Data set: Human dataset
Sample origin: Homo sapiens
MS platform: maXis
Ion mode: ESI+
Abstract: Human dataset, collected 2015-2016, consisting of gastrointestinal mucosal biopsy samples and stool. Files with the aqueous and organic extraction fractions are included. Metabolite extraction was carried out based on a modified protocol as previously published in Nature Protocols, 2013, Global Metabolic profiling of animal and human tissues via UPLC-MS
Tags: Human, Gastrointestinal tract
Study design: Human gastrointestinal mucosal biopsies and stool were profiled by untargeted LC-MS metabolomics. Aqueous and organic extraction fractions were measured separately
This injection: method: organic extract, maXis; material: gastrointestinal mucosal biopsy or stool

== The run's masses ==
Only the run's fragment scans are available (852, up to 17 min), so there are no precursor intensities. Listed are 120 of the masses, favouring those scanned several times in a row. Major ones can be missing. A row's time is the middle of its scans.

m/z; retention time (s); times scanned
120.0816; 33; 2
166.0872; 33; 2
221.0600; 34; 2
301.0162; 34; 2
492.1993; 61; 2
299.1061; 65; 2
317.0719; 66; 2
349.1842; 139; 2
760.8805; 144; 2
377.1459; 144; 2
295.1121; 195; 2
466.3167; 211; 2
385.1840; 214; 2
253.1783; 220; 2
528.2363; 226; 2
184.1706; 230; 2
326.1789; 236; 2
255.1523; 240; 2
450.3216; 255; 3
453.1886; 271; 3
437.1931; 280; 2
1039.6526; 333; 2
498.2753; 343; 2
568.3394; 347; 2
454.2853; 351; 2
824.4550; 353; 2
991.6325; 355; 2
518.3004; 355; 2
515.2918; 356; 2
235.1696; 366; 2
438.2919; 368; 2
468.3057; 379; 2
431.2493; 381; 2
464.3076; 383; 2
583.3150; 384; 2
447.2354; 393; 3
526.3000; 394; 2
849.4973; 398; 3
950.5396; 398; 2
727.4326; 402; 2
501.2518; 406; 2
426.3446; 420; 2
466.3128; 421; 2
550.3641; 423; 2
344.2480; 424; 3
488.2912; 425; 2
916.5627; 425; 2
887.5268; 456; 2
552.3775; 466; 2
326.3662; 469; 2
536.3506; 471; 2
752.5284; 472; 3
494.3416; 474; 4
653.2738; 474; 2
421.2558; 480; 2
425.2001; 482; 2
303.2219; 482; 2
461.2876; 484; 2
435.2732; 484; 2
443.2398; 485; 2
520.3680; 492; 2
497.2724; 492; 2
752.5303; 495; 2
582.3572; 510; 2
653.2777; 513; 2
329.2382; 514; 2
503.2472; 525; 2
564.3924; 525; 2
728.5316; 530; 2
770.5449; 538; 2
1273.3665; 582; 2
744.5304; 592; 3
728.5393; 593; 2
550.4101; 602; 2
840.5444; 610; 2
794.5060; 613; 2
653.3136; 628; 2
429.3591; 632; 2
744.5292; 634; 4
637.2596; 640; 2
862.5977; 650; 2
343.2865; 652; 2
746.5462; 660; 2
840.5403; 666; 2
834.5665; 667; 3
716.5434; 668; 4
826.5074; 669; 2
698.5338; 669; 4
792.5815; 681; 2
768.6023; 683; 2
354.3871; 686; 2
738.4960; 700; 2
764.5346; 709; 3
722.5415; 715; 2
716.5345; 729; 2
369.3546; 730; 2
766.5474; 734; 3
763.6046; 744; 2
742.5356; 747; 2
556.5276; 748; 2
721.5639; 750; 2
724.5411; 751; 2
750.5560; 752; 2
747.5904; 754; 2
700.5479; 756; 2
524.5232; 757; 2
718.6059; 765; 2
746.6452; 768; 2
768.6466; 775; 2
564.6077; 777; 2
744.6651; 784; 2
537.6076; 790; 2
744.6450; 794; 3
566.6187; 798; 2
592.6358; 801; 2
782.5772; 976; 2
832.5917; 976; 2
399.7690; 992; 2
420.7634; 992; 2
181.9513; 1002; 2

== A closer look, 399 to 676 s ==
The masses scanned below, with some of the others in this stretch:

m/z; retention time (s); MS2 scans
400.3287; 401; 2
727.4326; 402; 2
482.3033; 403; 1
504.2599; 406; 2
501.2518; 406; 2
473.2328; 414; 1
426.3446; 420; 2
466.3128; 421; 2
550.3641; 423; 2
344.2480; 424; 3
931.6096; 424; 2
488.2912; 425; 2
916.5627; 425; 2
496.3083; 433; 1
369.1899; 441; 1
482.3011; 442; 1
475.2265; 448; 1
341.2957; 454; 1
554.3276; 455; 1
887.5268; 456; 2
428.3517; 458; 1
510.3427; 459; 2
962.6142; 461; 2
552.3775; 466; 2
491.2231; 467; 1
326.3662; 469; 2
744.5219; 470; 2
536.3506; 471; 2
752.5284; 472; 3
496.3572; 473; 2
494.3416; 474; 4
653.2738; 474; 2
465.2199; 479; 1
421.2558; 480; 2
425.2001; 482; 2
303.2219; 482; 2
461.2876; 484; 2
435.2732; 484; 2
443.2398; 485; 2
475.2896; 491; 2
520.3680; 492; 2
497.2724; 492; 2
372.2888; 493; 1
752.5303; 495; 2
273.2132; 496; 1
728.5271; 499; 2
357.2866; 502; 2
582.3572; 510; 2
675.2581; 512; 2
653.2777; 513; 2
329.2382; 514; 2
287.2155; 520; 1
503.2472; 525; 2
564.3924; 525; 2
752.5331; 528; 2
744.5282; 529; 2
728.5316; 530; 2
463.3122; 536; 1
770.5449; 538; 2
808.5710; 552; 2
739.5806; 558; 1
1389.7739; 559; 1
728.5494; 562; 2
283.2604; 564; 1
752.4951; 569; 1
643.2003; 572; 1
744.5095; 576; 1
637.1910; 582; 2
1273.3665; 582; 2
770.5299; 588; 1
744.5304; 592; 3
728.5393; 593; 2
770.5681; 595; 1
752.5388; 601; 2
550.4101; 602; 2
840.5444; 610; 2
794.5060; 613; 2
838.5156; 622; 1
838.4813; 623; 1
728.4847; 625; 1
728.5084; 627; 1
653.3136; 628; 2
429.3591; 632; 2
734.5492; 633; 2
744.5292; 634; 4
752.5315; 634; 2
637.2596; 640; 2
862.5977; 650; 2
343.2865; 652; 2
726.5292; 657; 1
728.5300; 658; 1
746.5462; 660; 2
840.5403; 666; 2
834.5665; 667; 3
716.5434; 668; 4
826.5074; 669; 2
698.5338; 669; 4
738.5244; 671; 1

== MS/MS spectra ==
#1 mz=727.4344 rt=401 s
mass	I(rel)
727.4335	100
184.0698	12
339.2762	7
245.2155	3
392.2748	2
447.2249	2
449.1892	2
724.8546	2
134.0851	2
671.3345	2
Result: Unknown.

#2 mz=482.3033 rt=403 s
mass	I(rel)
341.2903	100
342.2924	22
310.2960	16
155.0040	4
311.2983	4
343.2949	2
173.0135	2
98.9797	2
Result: Tentative formulas, best first: C25H44N3O4S+ 0.09.

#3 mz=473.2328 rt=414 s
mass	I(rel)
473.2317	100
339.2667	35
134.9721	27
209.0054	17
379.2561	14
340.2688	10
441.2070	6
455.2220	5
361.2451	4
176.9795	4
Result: Precursor loses H2O to 455.2220, CH4O to 441.2070.

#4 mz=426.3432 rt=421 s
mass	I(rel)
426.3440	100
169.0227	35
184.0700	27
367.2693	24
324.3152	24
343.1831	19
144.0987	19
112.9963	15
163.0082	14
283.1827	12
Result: Precursor loses C3H9N to 367.2693. Small ions: 169.0227 C6H5N2O4+.

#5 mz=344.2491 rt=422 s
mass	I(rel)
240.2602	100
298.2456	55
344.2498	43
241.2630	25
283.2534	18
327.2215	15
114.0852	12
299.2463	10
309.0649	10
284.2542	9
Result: Precursor loses NH3 to 327.2215, CH2O2 to 298.2456.

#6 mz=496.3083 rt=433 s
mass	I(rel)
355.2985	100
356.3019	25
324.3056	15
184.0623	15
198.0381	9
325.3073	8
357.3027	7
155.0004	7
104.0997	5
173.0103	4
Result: Ion formula probably C27H46NO5S+. The call may need more than this one scan.
Structure candidates for C27H47NO6S [M+H-H2O]+, most likely first: CC(CCC(=O)NC(CO)CS(=O)(=O)O)C1CCC2C3CCC4CC(O)CCC4(C)C3CCC12C 0.21 | CC(CCC(=O)NCC(O)CS(=O)(=O)O)C1CCC2C3CCC4CC(O)CCC4(C)C3CCC12C (in silico) 0.03 | other 0.76
Assigned peaks: 155.0004 = C3H7O5S+ | 184.0623 = C5H14NO4S+ | 325.3073 = C21H41O2+ | 355.2985 = C25H39O+

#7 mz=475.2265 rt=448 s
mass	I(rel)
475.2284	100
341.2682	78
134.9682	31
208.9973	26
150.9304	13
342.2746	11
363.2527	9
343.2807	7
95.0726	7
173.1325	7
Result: Small ions: 173.1325 C13H17+.

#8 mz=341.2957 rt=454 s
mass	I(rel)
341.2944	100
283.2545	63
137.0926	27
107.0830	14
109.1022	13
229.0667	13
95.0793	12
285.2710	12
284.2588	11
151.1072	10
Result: Small ions: 109.1022 C8H13+.

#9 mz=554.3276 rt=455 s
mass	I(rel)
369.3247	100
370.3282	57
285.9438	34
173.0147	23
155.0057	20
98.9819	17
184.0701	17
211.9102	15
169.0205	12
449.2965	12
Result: Unknown.

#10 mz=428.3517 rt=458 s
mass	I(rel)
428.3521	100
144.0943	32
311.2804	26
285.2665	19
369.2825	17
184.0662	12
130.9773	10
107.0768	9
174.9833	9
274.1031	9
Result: Ion formula probably C28H46NO2+.

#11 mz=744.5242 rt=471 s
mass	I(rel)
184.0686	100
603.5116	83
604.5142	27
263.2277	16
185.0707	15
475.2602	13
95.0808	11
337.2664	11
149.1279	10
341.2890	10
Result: No annotation.

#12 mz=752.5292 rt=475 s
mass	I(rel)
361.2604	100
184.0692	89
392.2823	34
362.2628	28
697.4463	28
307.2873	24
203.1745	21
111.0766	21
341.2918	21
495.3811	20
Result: No annotation.

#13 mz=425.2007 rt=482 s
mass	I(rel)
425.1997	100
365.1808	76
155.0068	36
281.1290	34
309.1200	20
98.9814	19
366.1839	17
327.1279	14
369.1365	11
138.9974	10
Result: Precursor loses C4H8 to 369.1365, C2H4O2 to 365.1808.

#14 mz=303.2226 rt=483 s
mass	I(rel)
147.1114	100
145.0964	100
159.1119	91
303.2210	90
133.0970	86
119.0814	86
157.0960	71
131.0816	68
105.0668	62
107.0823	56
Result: No confident match or formula.

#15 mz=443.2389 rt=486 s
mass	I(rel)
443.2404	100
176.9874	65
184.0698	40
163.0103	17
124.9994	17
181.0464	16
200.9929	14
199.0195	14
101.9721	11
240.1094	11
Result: No confident match or formula.

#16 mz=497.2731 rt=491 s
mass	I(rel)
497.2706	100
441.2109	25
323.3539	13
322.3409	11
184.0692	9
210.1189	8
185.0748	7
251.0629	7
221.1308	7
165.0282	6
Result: Precursor loses C4H8 to 441.2109.

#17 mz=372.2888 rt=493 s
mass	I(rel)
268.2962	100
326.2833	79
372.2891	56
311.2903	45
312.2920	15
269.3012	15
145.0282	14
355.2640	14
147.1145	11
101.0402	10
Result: Ion formula probably C24H38NO2+. Some main peaks are unassigned, so the spectrum may be mixed.

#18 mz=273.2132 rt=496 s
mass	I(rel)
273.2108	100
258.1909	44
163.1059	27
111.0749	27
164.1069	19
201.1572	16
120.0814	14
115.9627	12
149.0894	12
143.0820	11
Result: Small ions: 163.1059 C6H15N2O3+.

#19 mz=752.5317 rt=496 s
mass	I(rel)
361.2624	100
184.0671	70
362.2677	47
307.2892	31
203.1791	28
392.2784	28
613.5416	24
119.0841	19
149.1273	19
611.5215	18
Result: Small ions: 149.1273 C6H17N2O2+.

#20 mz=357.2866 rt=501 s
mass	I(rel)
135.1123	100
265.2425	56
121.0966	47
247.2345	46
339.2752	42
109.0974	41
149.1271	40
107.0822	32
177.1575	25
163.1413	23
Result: Precursor loses H2O to 339.2752. Small ions: 149.1271 C6H17N2O2+.

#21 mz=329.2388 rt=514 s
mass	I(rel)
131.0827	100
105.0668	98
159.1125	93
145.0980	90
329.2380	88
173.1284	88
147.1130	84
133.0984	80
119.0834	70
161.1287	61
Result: Unassigned.

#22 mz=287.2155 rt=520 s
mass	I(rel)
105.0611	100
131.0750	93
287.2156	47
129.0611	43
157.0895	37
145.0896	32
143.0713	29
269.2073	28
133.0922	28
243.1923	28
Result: Tentative formulas, best first: C15H31N2OS+ 0.64. If right, neutral C15H30N2OS, [M+H]+.

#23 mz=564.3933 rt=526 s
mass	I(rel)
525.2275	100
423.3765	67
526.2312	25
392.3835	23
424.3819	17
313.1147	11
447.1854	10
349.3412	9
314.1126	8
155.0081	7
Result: Precursor loses C2H8NO4P to 423.3765.

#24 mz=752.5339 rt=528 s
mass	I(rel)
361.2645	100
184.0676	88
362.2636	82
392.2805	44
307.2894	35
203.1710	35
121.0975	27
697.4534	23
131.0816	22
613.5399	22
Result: Not annotated.

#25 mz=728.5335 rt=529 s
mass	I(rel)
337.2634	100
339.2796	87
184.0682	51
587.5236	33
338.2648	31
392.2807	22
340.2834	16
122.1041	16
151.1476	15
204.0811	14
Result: Small ions: 151.1476 C11H19+.

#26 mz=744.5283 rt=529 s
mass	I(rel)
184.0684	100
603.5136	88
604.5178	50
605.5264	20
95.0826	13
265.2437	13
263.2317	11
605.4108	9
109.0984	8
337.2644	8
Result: Precursor loses C2H8NO4P to 603.5136.

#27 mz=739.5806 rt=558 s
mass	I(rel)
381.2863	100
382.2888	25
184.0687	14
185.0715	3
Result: Tentative formulas, best first: C42H79N2O8+ 0.08.

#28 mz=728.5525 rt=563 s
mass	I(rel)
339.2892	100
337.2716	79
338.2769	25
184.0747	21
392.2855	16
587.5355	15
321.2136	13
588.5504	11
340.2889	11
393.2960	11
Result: Ion formula probably C41H79NO7P+. Likely class: Glycerophospholipids.
Assigned peaks: 184.0747 = C12H10NO+ | 337.2716 = C21H37O3+ | 339.2892 = C21H39O3+ | 393.2960 = C24H41O4+ | 587.5355 = C39H71O3+

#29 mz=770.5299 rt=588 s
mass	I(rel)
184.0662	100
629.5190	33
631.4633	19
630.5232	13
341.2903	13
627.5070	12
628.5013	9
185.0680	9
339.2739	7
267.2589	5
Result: Ion formula probably C42H77NO9P+.

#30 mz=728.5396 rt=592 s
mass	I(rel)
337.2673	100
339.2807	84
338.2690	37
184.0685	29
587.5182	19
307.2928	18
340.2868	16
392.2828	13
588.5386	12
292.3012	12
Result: Precursor loses C2H8NO4P to 587.5182.

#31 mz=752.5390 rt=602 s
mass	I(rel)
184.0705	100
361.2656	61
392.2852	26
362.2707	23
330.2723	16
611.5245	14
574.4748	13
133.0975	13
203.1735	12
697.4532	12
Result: Precursor loses C2H8NO4P to 611.5245.

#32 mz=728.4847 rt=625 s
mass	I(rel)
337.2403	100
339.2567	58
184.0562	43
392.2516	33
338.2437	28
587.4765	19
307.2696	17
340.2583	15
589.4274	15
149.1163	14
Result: Small ions: 149.1163 C7H17O3+.

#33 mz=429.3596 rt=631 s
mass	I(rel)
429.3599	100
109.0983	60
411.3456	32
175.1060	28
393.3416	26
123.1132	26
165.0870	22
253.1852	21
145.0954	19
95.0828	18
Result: Small ions: 145.0954 C6H13N2O2+.

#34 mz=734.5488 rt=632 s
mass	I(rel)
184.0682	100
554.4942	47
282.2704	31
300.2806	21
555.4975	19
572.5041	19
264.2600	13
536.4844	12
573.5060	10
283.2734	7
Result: Ion formula probably C43H77NO6P+. A better scan would help confirm this. Some main peaks are unassigned, so the spectrum may be mixed.

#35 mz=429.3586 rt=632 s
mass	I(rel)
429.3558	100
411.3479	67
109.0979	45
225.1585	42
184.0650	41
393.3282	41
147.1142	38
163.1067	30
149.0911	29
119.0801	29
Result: Precursor loses H2O to 411.3479. Small ions: 163.1067 C6H15N2O3+, 149.0911 C5H13N2O3+, 119.0801 C4H11N2O2+.

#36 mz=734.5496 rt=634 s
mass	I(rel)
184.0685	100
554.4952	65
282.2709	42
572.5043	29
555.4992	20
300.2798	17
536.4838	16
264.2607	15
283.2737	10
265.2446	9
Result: Ion formula probably C43H77NO6P+. A better scan would help confirm this. Some main peaks are unassigned, so the spectrum may be mixed.

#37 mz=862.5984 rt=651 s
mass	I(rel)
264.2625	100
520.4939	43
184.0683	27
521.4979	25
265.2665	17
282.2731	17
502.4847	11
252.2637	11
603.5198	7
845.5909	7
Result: Ion formula probably C47H86NNaO9P+. This ion alone may not settle the call. Some main peaks are unassigned, so the spectrum may be mixed.

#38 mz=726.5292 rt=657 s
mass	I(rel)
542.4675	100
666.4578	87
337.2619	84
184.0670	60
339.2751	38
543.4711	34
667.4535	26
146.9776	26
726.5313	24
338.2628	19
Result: Precursor loses C3H9N to 667.4535.

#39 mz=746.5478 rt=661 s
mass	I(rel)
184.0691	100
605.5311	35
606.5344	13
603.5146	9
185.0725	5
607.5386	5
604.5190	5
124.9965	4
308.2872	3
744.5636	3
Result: Ion formula probably C44H77NO6P+. A better scan would help confirm this. Some main peaks are unassigned, so the spectrum may be mixed.

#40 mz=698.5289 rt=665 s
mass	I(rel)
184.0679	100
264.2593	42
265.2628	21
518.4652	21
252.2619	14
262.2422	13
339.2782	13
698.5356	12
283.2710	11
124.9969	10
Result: Precursor loses C6H12O6 to 518.4652.

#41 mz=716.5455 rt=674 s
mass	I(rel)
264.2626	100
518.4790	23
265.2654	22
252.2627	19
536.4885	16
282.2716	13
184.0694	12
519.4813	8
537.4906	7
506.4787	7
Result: Ion C39H68F2N9O+; neutral C39H67F2N9O, RDBE 10; structure open.
Assigned peaks: 264.2626 = C9H30N9+

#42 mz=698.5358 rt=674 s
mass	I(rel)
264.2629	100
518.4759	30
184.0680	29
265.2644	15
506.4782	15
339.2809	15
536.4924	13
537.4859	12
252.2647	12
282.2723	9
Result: Precursor loses C6H12O6 to 518.4759.

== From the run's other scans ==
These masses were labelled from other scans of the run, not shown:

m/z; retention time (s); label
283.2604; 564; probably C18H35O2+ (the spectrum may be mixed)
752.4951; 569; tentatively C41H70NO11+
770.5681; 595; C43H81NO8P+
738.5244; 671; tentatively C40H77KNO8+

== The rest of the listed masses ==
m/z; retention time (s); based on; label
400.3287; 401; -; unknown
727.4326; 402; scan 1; unknown
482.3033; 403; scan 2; unknown
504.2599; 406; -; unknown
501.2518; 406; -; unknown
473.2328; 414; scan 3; unknown
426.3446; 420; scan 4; unknown
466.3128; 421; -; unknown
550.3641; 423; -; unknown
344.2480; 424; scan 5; unknown
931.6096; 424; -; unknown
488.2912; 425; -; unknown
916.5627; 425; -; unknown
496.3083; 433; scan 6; tentatively C27H46NO5S+
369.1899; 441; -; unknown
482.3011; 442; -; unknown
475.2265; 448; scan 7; unknown
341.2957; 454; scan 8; unknown
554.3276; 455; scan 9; unknown
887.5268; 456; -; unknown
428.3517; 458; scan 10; tentatively C28H46NO2+
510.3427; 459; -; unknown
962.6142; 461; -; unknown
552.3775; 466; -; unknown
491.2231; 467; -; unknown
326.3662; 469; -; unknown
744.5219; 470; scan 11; unknown
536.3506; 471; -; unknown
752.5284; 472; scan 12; unknown
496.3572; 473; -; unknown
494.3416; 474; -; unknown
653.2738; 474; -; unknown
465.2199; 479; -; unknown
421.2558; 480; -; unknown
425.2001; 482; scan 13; unknown
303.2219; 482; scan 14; unknown
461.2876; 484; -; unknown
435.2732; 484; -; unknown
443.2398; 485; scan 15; unknown
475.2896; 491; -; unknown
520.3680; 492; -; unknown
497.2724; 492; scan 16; unknown
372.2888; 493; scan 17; tentatively C24H38NO2+ (the spectrum may be mixed)
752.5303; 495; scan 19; unknown
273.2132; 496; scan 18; unknown
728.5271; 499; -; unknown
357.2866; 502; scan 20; unknown
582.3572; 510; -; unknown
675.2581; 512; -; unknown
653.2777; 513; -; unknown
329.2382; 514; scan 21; unknown
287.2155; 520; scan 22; unknown
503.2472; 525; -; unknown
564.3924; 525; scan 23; unknown
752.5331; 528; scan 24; unknown
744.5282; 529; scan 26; unknown
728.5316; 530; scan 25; unknown
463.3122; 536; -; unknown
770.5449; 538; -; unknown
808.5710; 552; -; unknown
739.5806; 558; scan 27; unknown
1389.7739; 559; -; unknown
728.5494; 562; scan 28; tentatively C41H79NO7P+
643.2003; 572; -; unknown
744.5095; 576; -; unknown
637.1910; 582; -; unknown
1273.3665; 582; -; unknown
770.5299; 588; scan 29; tentatively C42H77NO9P+
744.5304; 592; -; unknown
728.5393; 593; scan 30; unknown
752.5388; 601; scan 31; unknown
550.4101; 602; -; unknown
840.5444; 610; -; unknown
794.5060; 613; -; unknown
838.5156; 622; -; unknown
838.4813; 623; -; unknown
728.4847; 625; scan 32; unknown
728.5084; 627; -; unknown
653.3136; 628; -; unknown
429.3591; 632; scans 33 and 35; unknown
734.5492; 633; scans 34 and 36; tentatively C43H77NO6P+ (the spectrum may be mixed)
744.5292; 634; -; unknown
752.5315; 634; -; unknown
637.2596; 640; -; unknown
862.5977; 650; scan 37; tentatively C47H86NNaO9P+ (the spectrum may be mixed)
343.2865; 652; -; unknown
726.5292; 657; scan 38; unknown
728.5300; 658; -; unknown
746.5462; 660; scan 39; tentatively C44H77NO6P+ (the spectrum may be mixed)
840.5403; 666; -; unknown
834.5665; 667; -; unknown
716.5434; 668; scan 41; C39H68F2N9O+
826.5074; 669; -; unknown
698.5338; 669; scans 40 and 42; unknown